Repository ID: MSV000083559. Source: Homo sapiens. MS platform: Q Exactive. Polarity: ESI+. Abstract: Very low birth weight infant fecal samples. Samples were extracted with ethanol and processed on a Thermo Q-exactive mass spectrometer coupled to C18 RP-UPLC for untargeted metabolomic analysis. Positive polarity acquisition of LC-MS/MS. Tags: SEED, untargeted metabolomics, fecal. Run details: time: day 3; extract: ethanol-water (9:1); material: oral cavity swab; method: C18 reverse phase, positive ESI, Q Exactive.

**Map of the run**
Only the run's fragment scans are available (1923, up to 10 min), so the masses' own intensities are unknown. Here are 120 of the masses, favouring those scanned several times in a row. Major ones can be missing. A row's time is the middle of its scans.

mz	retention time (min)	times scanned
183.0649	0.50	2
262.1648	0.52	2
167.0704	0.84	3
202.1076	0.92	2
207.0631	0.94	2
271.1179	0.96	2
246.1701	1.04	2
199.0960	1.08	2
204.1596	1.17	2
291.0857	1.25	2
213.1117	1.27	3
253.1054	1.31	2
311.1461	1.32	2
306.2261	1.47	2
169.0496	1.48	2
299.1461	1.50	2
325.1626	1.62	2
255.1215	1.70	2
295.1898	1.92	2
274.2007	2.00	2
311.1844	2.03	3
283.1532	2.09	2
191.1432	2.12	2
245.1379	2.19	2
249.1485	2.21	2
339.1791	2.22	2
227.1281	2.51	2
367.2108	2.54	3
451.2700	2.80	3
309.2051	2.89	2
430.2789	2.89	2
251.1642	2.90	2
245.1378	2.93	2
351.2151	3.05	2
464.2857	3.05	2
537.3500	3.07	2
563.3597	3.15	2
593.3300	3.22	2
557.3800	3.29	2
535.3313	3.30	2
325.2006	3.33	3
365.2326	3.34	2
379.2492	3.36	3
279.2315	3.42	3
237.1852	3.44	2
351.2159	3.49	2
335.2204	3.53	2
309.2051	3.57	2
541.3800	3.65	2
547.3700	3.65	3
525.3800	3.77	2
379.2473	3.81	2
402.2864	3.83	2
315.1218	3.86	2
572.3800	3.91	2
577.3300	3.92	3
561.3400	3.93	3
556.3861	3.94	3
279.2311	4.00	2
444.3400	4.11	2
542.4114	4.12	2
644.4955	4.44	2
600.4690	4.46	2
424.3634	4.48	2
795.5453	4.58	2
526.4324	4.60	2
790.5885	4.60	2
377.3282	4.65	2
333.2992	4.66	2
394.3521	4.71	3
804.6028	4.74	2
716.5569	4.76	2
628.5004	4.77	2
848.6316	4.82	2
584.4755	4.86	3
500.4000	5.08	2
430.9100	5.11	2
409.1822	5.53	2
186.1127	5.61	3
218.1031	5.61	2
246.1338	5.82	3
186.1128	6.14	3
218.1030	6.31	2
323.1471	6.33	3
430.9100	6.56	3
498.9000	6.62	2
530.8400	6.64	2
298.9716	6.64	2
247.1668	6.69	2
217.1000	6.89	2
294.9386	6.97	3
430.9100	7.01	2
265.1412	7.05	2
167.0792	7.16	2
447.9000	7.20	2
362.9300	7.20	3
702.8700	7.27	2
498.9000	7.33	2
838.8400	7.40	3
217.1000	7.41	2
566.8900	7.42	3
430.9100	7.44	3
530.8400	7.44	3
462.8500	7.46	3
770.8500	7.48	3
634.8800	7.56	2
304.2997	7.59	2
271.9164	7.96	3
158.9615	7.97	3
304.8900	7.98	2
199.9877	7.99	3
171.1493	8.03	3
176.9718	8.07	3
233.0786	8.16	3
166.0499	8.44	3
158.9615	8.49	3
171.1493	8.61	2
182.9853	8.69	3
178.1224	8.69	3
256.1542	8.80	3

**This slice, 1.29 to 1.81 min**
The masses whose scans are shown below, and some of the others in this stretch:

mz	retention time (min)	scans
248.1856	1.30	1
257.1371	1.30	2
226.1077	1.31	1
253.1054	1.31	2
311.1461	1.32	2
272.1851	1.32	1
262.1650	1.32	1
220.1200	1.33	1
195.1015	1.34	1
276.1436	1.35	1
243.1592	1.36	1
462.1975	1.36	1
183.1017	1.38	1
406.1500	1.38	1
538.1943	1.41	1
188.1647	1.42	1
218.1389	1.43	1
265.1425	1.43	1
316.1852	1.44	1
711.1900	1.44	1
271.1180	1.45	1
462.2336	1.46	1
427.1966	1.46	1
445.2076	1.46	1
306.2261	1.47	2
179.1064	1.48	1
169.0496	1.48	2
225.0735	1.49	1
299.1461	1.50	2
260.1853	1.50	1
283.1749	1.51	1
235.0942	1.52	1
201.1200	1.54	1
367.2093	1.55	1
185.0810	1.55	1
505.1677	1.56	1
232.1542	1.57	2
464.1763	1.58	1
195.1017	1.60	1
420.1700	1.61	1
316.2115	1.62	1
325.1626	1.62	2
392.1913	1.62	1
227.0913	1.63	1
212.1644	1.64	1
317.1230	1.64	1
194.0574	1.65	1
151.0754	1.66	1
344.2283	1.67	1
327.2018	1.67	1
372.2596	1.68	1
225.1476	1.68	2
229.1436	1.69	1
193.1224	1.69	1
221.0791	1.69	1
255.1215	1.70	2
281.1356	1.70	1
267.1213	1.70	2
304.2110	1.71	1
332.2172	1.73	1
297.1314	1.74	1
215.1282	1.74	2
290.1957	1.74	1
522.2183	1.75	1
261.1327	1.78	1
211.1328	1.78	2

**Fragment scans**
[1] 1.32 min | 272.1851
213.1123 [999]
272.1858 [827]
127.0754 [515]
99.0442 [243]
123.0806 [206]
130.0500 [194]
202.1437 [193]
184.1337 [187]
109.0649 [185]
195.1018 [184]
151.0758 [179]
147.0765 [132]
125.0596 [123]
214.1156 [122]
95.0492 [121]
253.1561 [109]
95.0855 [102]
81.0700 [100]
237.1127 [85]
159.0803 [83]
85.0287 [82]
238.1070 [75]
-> Ion C14H26NO4+, likely [M]+ of C14H26NO4; structure open. Estimated probability 0.83.
Peak assignments:
- m/z 81.0700 C6H9+
- m/z 85.0287 C4H5O2+
- m/z 95.0492 C6H7O+
- m/z 95.0855 C7H11+
- m/z 99.0442 C5H7O2+
- m/z 109.0649 C7H9O+
- m/z 125.0596 C7H9O2+
- m/z 127.0754 C7H11O2+
- m/z 130.0500 C5H8NO3+
- m/z 159.0803 C11H11O+
- m/z 184.1337 C10H18NO2+ (C4H8O2 lost)
- m/z 195.1018 C11H15O3+
- m/z 202.1437 C10H20NO3+ (C4H6O lost)
- m/z 213.1123 C11H17O4+ (C3H9N lost)
- m/z 272.1858 C14H26NO4+ precursor

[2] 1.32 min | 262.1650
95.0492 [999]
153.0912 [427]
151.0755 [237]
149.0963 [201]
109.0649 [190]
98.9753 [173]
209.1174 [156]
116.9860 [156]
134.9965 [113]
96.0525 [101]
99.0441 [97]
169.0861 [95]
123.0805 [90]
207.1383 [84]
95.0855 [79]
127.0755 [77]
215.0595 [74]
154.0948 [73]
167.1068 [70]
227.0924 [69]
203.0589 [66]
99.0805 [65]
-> Ion C12H24NO5+, likely [M+NH4]+ of C12H20O5; structure open. Estimated probability 0.96.
Peak assignments:
- m/z 95.0492 C6H7O+
- m/z 95.0855 C7H11+
- m/z 99.0441 C5H7O2+
- m/z 99.0805 C6H11O+
- m/z 109.0649 C7H9O+
- m/z 127.0755 C7H11O2+
- m/z 151.0755 C9H11O2+
- m/z 153.0912 C9H13O2+
- m/z 167.1068 C10H15O2+
- m/z 169.0861 C9H13O3+
- m/z 209.1174 C12H17O3+ (2 H2O + NH3 lost)

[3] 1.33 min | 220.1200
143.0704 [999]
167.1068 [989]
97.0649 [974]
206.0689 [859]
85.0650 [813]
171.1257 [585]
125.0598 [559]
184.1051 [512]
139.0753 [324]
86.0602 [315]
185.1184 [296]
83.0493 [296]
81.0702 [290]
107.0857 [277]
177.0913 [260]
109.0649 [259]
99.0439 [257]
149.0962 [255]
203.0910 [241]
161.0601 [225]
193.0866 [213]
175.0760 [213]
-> By mass alone: 143.0704 C7H11O3+, 97.0649 C6H9O+, 86.0602 C4H8NO+, 85.0650 C5H9O+, 83.0493 C5H7O+, 81.0702 C6H9+. No confident formula. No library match.

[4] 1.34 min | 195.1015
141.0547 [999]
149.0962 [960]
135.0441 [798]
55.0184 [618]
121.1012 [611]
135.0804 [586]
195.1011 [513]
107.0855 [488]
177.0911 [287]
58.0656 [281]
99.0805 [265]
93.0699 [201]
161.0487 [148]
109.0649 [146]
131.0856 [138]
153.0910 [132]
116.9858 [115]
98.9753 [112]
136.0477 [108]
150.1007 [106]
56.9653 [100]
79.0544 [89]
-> Ion formula C11H15O3+; adduct and structure open. Estimated probability 0.92.
Peak assignments:
- m/z 55.0184 C3H3O+
- m/z 79.0544 C6H7+
- m/z 93.0699 C7H9+
- m/z 99.0805 C6H11O+ (C5H4O2 lost)
- m/z 107.0855 C8H11+ (C3H4O3 lost)
- m/z 109.0649 C7H9O+ (C4H6O2 lost)
- m/z 131.0856 C10H11+ (CH2O2 + H2O lost)
- m/z 135.0441 C8H7O2+ (C3H8O lost)
- m/z 141.0547 C7H9O3+ (C4H6 lost)
- m/z 153.0910 C9H13O2+ (C2H2O lost)
- m/z 177.0911 C11H13O2+ (H2O lost)
- m/z 195.1011 C11H15O3+ precursor

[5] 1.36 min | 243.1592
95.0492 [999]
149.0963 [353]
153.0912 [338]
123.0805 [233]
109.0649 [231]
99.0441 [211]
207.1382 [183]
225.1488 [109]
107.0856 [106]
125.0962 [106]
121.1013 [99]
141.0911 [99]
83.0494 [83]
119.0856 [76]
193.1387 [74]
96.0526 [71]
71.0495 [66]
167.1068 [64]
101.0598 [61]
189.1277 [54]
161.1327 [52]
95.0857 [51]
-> Ion formula C13H23O4+; adduct and structure open. Estimated probability 1.00.
Peak assignments:
- m/z 71.0495 C4H7O+
- m/z 83.0494 C5H7O+
- m/z 95.0492 C6H7O+
- m/z 95.0857 C7H11+
- m/z 99.0441 C5H7O2+
- m/z 101.0598 C5H9O2+
- m/z 107.0856 C8H11+
- m/z 109.0649 C7H9O+
- m/z 119.0856 C9H11+
- m/z 141.0911 C8H13O2+
- m/z 153.0912 C9H13O2+ (C4H10O2 lost)
- m/z 161.1327 C12H17+
- m/z 167.1068 C10H15O2+ (C3H8O2 lost)
- m/z 189.1277 C13H17O+ (3 H2O lost)
- m/z 207.1382 C13H19O2+ (2 H2O lost)
- m/z 225.1488 C13H21O3+ (H2O lost)

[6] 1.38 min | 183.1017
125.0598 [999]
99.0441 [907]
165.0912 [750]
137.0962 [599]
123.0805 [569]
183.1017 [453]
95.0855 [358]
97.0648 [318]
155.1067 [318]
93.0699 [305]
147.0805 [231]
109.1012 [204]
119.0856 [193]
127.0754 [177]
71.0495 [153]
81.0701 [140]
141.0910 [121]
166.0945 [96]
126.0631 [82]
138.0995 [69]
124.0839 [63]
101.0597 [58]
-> Ion formula C10H15O3+; adduct and structure open. Estimated probability 1.00.
Peak assignments:
- m/z 71.0495 C4H7O+
- m/z 81.0701 C6H9+
- m/z 93.0699 C7H9+ (C3H6O3 lost)
- m/z 95.0855 C7H11+ (C3H4O3 lost)
- m/z 97.0648 C6H9O+ (C4H6O2 lost)
- m/z 99.0441 C5H7O2+ (C5H8O lost)
- m/z 101.0597 C5H9O2+ (C5H6O lost)
- m/z 109.1012 C8H13+ (C2H2O3 lost)
- m/z 119.0856 C9H11+ (CH2O2 + H2O lost)
- m/z 125.0598 C7H9O2+ (C3H6O lost)
- m/z 127.0754 C7H11O2+ (C3H4O lost)
- m/z 137.0962 C9H13O+ (CH2O2 lost)
- m/z 141.0910 C8H13O2+ (C2H2O lost)
- m/z 147.0805 C10H11O+ (2 H2O lost)
- m/z 155.1067 C9H15O2+ (CO lost)
- m/z 165.0912 C10H13O2+ (H2O lost)
- m/z 183.1017 C10H15O3+ precursor

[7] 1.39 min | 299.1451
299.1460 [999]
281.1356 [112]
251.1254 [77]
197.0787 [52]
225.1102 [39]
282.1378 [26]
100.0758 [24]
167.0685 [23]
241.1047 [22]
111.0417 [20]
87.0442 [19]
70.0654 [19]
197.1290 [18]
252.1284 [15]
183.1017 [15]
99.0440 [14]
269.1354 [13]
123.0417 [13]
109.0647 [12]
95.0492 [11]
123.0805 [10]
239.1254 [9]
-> Losses from the precursor: H2O to 281.1356, CH2O to 269.1354. By mass alone: 109.0647 C7H9O+, 100.0758 C5H10NO+, 99.0440 C5H7O2+, 95.0492 C6H7O+, 87.0442 C4H7O2+, 70.0654 C4H8N+. Often a marker: 70.0654 (proline immonium); isomers are possible. No confident formula. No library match.

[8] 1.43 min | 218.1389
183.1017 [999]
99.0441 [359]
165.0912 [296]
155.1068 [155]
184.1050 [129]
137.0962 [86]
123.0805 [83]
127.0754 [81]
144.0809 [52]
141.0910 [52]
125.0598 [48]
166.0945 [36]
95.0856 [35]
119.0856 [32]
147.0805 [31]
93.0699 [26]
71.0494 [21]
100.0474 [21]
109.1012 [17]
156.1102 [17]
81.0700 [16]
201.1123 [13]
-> Ion C10H20NO4+, likely [M+NH4]+ of C10H16O4; structure open. Estimated probability 0.99.
Candidates for C10H16O4 [M+NH4]+, with the chance of each:
- 18% 6,9-dioxo-decanoic acid, CC(=O)CCC(=O)CCCCC(=O)O
- 82% something else
Peak assignments:
- m/z 99.0441 C5H7O2+
- m/z 125.0598 C7H9O2+
- m/z 127.0754 C7H11O2+ (C3H9NO2 lost)
- m/z 137.0962 C9H13O+
- m/z 141.0910 C8H13O2+ (C2H7NO2 lost)
- m/z 155.1068 C9H15O2+ (CH5NO2 lost)
- m/z 165.0912 C10H13O2+ (2 H2O + NH3 lost)
- m/z 183.1017 C10H15O3+ (H2O + NH3 lost)

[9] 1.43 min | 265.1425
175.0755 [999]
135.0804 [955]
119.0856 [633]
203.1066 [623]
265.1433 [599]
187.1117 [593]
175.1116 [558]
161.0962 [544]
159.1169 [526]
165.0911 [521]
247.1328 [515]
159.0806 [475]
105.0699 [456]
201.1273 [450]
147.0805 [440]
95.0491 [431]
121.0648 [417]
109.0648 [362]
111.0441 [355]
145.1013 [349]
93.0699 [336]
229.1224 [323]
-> Ion formula C15H21O4+; adduct and structure open. Estimated probability 1.00.
Peak assignments:
- m/z 93.0699 C7H9+
- m/z 95.0491 C6H7O+
- m/z 105.0699 C8H9+
- m/z 109.0648 C7H9O+
- m/z 111.0441 C6H7O2+
- m/z 119.0856 C9H11+
- m/z 121.0648 C8H9O+
- m/z 145.1013 C11H13+
- m/z 147.0805 C10H11O+
- m/z 159.0806 C11H11O+
- m/z 159.1169 C12H15+
- m/z 161.0962 C11H13O+
- m/z 165.0911 C10H13O2+
- m/z 175.0755 C11H11O2+ (C4H10O2 lost)
- m/z 175.1116 C12H15O+ (C3H6O3 lost)
- m/z 187.1117 C13H15O+ (C2H6O3 lost)
- m/z 201.1273 C14H17O+ (CH2O2 + H2O lost)
- m/z 203.1066 C13H15O2+ (C2H6O2 lost)
- m/z 229.1224 C15H17O2+ (2 H2O lost)
- m/z 247.1328 C15H19O3+ (H2O lost)
- m/z 265.1433 C15H21O4+ precursor

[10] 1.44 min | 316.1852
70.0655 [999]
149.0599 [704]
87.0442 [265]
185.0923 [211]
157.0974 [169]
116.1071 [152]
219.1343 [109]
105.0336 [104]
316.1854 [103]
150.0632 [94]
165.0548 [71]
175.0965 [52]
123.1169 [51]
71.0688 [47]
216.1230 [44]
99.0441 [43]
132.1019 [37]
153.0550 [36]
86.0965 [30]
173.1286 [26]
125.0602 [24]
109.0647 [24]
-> By mass alone: 157.0974 C7H13N2O2+, 123.1169 C9H15+, 116.1071 C6H14NO+, 87.0442 C4H7O2+, 70.0655 C4H8N+. Often a marker: 70.0655 (proline immonium); isomers are possible. No confident formula. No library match.

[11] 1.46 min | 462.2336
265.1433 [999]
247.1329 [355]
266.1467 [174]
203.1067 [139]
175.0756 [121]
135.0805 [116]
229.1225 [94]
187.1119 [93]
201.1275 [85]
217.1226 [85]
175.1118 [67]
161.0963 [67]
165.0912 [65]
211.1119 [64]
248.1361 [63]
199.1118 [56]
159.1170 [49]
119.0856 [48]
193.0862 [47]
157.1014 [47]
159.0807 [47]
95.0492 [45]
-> Ion C21H36NO10+, likely [M+NH4]+ of C21H32O10; structure open. Estimated probability 0.99.
Candidates for C21H32O10 [M+NH4]+, with the chance of each:
- 28% dihydrophaseic acid 4-O-glucoside, CC(C=CC1(O)C2(C)COC1(C)CC(OC1OC(CO)C(O)C(O)C1O)C2)=CC(=O)O
- 5% CC1C2(OC3OC(CO)C(O)C(O)C3O)CC34CC(=O)OC3(CC(O)C4C)C1(C)CO2
- 67% something else
Peak assignments:
- m/z 95.0492 C6H7O+
- m/z 119.0856 C9H11+
- m/z 157.1014 C12H13+
- m/z 159.0807 C11H11O+
- m/z 159.1170 C12H15+
- m/z 161.0963 C11H13O+
- m/z 165.0912 C10H13O2+
- m/z 175.0756 C11H11O2+
- m/z 175.1118 C12H15O+
- m/z 187.1119 C13H15O+
- m/z 193.0862 C11H13O3+
- m/z 199.1118 C14H15O+
- m/z 201.1275 C14H17O+
- m/z 203.1067 C13H15O2+
- m/z 211.1119 C15H15O+
- m/z 217.1226 C14H17O2+
- m/z 229.1225 C15H17O2+
- m/z 247.1329 C15H19O3+
- m/z 265.1433 C15H21O4+

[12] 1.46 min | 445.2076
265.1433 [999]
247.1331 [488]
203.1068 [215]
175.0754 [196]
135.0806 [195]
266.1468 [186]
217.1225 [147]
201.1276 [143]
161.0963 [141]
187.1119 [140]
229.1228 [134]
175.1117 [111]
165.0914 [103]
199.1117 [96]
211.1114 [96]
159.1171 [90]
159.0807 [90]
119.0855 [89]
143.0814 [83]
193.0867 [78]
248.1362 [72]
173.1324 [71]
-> Elutes with scan 11, and together they fit one molecule, C21H32O10, as [M+NH4]+ there and [M+H]+ here. C21H32O10, [M+H]+: O(C1CC2(C)COC(C)(C1)C2(O)C=CC(C)=CC(=O)O)C1OC(CO)C(O)C(O)C1O or an isomer (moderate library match).
Peak assignments:
- m/z 119.0855 C9H11+
- m/z 159.0807 C11H11O+
- m/z 159.1171 C12H15+
- m/z 161.0963 C11H13O+
- m/z 173.1324 C13H17+
- m/z 175.0754 C11H11O2+
- m/z 187.1119 C13H15O+
- m/z 193.0867 C11H13O3+
- m/z 199.1117 C14H15O+
- m/z 201.1276 C14H17O+
- m/z 211.1114 C15H15O+
- m/z 217.1225 C14H17O2+
- m/z 229.1228 C15H17O2+
- m/z 247.1331 C15H19O3+
- m/z 265.1433 C15H21O4+

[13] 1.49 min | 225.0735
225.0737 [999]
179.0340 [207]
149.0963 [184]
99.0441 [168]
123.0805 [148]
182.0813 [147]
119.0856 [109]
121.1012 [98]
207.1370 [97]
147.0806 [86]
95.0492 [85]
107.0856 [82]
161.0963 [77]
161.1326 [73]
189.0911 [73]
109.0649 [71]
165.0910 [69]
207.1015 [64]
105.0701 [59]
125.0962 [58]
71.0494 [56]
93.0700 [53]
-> Tentative composition C9H14NaO5+. This scan alone may not settle the call.

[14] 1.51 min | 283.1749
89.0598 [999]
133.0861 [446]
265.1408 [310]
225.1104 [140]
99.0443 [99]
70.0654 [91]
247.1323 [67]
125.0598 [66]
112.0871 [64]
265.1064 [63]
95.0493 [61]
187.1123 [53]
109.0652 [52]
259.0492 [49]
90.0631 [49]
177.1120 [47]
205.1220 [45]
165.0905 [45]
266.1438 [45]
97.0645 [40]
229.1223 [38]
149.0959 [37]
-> [M+H]+ of C12H26O7, probably Hexaethylene glycol, OCCOCCOCCOCCOCCOCCO. Estimated probability 0.82.
Candidates for C12H26O7 [M+H]+, with the chance of each:
- 82% Hexaethylene glycol, OCCOCCOCCOCCOCCOCCO
- 18% something else
Peak assignments:
- m/z 89.0598 C4H9O2+
- m/z 95.0493 C6H7O+
- m/z 99.0443 C5H7O2+
- m/z 109.0652 C7H9O+
- m/z 125.0598 C7H9O2+
- m/z 133.0861 C6H13O3+
- m/z 165.0905 C10H13O2+
- m/z 177.1120 C8H17O4+

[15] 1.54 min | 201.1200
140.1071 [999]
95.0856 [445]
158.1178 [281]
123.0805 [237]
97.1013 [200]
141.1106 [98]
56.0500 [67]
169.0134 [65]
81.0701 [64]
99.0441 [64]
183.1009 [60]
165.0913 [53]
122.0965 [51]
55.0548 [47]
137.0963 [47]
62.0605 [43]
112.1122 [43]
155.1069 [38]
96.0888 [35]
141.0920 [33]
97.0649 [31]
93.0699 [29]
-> By mass alone: 140.1071 C8H14NO+. No confident formula. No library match.

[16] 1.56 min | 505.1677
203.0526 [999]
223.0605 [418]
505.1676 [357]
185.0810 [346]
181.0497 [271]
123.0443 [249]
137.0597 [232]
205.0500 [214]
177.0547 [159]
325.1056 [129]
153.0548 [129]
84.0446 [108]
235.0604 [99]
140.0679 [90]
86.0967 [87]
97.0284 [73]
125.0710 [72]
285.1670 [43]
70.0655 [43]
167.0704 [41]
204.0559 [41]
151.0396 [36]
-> [M+Na]+ of C23H30O11; probably Hovetrichoside A, COc1cc(C(CO)C(OC2OC(CO)C(O)C(O)C2O)c2ccc(O)c(OC)c2)ccc1O or a near isomer. Estimated probability 0.75.
Peak assignments:
- m/z 97.0284 C5H5O2+
- m/z 123.0443 C7H7O2+
- m/z 137.0597 C8H9O2+
- m/z 153.0548 C8H9O3+
- m/z 167.0704 C9H11O3+
- m/z 177.0547 C10H9O3+
- m/z 181.0497 C9H9O4+
- m/z 185.0810 C9H13O4+
- m/z 203.0526 C6H12NaO6+
- m/z 205.0500 C11H9O4+
- m/z 223.0605 C11H11O5+
- m/z 235.0604 C12H11O5+
- m/z 325.1056 C17H18NaO5+
- m/z 505.1676 C23H30NaO11+ precursor

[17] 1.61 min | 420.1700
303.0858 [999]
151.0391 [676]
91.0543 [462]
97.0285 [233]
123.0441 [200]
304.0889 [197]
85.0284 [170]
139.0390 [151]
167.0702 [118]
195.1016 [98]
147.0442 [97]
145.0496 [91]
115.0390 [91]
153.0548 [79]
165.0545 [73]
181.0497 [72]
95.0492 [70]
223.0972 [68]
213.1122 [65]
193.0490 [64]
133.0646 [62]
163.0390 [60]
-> By mass alone: 153.0548 C8H9O3+, 139.0390 C7H7O3+, 123.0441 C7H7O2+, 115.0390 C5H7O3+, 97.0285 C5H5O2+, 95.0492 C6H7O+, 91.0543 C7H7+, 85.0284 C4H5O2+. Often a marker: 91.0543 (benzyl or tropylium); isomers are possible. No confident formula. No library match.

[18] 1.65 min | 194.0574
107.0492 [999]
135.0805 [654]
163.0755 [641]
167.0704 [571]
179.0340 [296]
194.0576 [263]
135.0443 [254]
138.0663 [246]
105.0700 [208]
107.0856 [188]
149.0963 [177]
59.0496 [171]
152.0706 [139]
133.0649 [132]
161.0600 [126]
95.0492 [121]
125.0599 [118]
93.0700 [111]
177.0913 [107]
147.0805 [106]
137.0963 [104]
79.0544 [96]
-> By mass alone: 138.0663 C6H8N3O+, 125.0599 C7H9O2+, 95.0492 C6H7O+, 79.0544 C6H7+, 59.0496 C3H7O+. No confident formula. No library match.

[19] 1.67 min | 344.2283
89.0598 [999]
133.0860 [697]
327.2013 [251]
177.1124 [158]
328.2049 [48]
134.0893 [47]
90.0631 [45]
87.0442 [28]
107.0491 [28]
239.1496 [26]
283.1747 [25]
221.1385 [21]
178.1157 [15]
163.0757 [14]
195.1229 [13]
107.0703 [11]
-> C14H30O8, seen as [M+NH4]+; assigned to heptaethylene glycol, OCCOCCOCCOCCOCCOCCOCCO. Estimated probability 0.96.
Candidates for C14H30O8 [M+NH4]+, with the chance of each:
- 96% heptaethylene glycol, OCCOCCOCCOCCOCCOCCOCCO
- 4% something else
Peak assignments:
- m/z 89.0598 C4H9O2+
- m/z 133.0860 C6H13O3+
- m/z 177.1124 C8H17O4+
- m/z 327.2013 C14H31O8+ (NH3 lost)

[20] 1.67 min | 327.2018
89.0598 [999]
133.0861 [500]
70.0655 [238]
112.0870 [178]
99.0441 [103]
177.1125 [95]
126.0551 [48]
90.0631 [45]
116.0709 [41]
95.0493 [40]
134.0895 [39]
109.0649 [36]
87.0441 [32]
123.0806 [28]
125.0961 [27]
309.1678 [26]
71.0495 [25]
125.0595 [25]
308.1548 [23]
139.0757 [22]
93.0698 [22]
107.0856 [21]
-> Comes out with scan 19, and the two masses fit one molecule, C14H30O8, as [M+NH4]+ there and [M+H]+ here. Without that clue: By mass alone: 133.0861 C6H13O3+, 112.0870 C5H10N3+, 99.0441 C5H7O2+, 89.0598 C4H9O2+, 70.0655 C4H8N+. Often a marker: 133.0861 (polyethylene glycol unit), 89.0598 (polyethylene glycol unit), 70.0655 (proline immonium); isomers are possible. No confident formula. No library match.

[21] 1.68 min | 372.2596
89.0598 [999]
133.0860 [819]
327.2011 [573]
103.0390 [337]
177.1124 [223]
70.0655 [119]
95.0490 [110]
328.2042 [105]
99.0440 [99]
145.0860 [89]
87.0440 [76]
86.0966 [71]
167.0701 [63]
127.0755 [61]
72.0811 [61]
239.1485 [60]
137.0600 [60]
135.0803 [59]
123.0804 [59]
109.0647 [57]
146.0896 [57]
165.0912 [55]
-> Ion C16H38NO8+, likely [M+NH4]+ of C16H34O8; structure open. Estimated probability 0.83. Likely class: Organooxygen compounds.
Peak assignments:
- m/z 87.0440 C4H7O2+
- m/z 89.0598 C4H9O2+
- m/z 95.0490 C6H7O+
- m/z 99.0440 C5H7O2+
- m/z 103.0390 C4H7O3+
- m/z 109.0647 C7H9O+
- m/z 127.0755 C7H11O2+
- m/z 133.0860 C6H13O3+
- m/z 137.0600 C8H9O2+
- m/z 145.0860 C7H13O3+
- m/z 165.0912 C10H13O2+
- m/z 167.0701 C9H11O3+
- m/z 177.1124 C8H17O4+
- m/z 239.1485 C10H23O6+
- m/z 327.2011 C14H31O8+ (C2H7N lost)

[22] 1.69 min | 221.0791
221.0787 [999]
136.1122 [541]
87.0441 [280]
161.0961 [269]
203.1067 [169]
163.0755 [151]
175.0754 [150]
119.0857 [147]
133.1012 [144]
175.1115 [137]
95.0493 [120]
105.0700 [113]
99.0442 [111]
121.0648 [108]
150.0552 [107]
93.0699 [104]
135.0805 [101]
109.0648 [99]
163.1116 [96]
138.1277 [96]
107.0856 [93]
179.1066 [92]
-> Ion C10H14NaO4+, likely [M+Na]+ of C10H14O4; structure open. This scan alone may not settle the call. Estimated probability 0.71.
Peak assignments:
- m/z 87.0441 C4H7O2+
- m/z 93.0699 C7H9+
- m/z 95.0493 C6H7O+
- m/z 99.0442 C5H7O2+
- m/z 105.0700 C8H9+
- m/z 107.0856 C8H11+
- m/z 109.0648 C7H9O+
- m/z 119.0857 C9H11+
- m/z 121.0648 C8H9O+
- m/z 163.0755 C10H11O2+
- m/z 221.0787 C10H14NaO4+ precursor

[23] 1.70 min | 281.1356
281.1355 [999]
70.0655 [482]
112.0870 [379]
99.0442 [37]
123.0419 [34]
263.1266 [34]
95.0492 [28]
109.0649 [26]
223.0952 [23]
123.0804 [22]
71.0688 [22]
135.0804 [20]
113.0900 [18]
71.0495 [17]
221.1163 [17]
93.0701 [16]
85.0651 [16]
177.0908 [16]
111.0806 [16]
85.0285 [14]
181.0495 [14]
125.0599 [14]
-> By mass alone: 112.0870 C5H10N3+, 109.0649 C7H9O+, 99.0442 C5H7O2+, 95.0492 C6H7O+, 70.0655 C4H8N+. Often a marker: 70.0655 (proline immonium); isomers are possible. Formula candidates: C11H17N6O3+ 0.24. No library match.

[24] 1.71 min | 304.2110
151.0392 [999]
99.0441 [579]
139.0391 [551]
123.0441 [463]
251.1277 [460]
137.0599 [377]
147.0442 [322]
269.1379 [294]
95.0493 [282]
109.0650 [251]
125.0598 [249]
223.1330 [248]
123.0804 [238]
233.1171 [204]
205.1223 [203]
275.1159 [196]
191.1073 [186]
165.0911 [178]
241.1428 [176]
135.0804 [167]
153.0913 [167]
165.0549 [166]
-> Tentative composition C15H30NO5+. Another ion of the same compound would help confirm this. Estimated probability 0.71.
Peak assignments:
- m/z 95.0493 C6H7O+
- m/z 99.0441 C5H7O2+
- m/z 109.0650 C7H9O+
- m/z 123.0441 C7H7O2+
- m/z 125.0598 C7H9O2+
- m/z 137.0599 C8H9O2+
- m/z 139.0391 C7H7O3+
- m/z 147.0442 C9H7O2+
- m/z 151.0392 C8H7O3+
- m/z 153.0913 C9H13O2+
- m/z 165.0549 C9H9O3+
- m/z 165.0911 C10H13O2+
- m/z 191.1073 C12H15O2+
- m/z 205.1223 C13H17O2+
- m/z 223.1330 C13H19O3+
- m/z 241.1428 C13H21O4+

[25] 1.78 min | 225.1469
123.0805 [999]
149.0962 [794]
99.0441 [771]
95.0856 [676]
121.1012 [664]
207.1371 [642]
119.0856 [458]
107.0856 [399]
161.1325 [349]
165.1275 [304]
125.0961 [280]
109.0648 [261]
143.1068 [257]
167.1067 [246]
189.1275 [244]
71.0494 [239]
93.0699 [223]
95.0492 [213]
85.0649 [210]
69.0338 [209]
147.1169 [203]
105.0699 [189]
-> Losses from the precursor: H2O to 207.1371. By mass alone: 165.1275 C11H17O+, 161.1325 C12H17+, 147.1169 C11H15+, 143.1068 C8H15O2+, 119.0856 C9H11+, 109.0648 C7H9O+, 107.0856 C8H11+, 105.0699 C8H9+, 99.0441 C5H7O2+, 95.0856 C7H11+, 95.0492 C6H7O+, 93.0699 C7H9+, 85.0649 C5H9O+, 71.0494 C4H7O+, 69.0338 C4H5O+. No confident formula. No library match.

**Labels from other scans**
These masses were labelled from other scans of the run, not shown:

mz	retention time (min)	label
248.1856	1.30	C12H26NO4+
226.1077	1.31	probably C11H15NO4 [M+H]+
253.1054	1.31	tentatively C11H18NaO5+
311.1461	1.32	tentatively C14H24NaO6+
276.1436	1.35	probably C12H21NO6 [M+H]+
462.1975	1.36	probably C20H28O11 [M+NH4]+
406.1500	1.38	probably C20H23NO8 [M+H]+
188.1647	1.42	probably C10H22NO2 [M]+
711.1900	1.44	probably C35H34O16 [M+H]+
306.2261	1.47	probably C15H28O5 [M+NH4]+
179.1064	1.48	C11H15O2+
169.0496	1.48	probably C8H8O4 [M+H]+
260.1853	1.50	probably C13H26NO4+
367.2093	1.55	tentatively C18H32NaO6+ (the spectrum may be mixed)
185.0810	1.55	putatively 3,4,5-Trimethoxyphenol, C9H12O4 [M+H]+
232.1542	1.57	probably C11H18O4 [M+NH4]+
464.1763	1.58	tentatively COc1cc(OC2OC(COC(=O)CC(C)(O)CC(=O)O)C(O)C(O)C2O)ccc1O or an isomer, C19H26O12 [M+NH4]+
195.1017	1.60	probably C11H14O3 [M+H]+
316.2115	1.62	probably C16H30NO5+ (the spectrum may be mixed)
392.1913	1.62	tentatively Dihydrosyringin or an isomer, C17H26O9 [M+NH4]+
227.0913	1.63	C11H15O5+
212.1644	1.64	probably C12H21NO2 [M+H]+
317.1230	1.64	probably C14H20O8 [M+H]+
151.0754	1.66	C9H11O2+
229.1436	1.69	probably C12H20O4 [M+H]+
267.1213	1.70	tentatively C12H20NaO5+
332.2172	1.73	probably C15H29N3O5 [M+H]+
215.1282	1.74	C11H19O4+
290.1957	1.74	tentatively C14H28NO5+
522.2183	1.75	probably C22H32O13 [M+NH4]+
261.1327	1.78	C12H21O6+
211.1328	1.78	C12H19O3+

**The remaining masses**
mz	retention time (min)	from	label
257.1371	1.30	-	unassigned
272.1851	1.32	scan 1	probably C14H26NO4 [M]+
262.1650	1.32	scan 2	probably C12H20O5 [M+NH4]+
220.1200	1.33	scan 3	unassigned
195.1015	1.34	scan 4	C11H15O3+
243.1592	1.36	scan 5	C13H23O4+
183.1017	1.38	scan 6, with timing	probably [M+H-H2O]+ of the molecule that gives 218.1389 (C10H16O4)
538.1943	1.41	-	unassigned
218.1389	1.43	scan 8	probably C10H16O4 [M+NH4]+
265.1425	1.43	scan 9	C15H21O4+
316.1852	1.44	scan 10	unassigned
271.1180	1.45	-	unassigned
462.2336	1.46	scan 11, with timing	probably [M+NH4]+ of the molecule that gives 445.2076 (C21H32O10)
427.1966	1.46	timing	probably [M+H-H2O]+ of the molecule that gives 445.2076 (C21H32O10)
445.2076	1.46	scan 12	tentatively CC(C=CC1(O)C2(C)COC1(C)CC(OC1OC(CO)C(O)C(O)C1O)C2)=CC(=O)O or an isomer, C21H32O10 [M+H]+
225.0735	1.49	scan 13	tentatively C9H14NaO5+
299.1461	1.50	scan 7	unassigned
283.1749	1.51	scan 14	likely Hexaethylene glycol, C12H26O7 [M+H]+, usually a lab contaminant
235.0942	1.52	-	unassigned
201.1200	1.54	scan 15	unassigned
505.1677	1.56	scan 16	likely Hovetrichoside A or an isomer, C23H30O11 [M+Na]+
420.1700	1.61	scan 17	unassigned
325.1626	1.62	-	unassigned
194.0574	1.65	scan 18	unassigned
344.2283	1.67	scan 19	heptaethylene glycol, C14H30O8 [M+NH4]+, usually a lab contaminant
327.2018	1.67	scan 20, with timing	probably [M+H]+ of the molecule that gives 344.2283 (heptaethylene glycol), usually a lab contaminant
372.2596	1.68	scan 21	probably C16H34O8 [M+NH4]+
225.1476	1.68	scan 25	unassigned
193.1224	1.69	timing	probably [M+H-2H2O]+ of the molecule that gives 229.1436 (C12H20O4)
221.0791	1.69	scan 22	probably C10H14O4 [M+Na]+
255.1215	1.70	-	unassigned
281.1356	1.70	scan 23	unassigned
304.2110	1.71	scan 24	tentatively C15H30NO5+
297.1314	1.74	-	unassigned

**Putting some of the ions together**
- At 1.43 min, 2 masses probably come from one molecule, C10H16O4: 218.1389 [M+NH4]+ and 183.1017 [M+H-H2O]+.
- At 1.46 min, 3 masses probably come from one molecule, tentatively CC(C=CC1(O)C2(C)COC1(C)CC(OC1OC(CO)C(O)C(O)C1O)C2)=CC(=O)O or an isomer (C21H32O10): 445.2076 [M+H]+, 462.2336 [M+NH4]+ and 427.1966 [M+H-H2O]+.
- At 1.67 min, 2 masses probably come from one molecule, heptaethylene glycol (C14H30O8), usually a lab contaminant: 344.2283 [M+NH4]+ and 327.2018 [M+H]+.
- At 1.69 min, 2 masses probably come from one molecule, C12H20O4: 229.1436 [M+H]+ and 193.1224 [M+H-2H2O]+.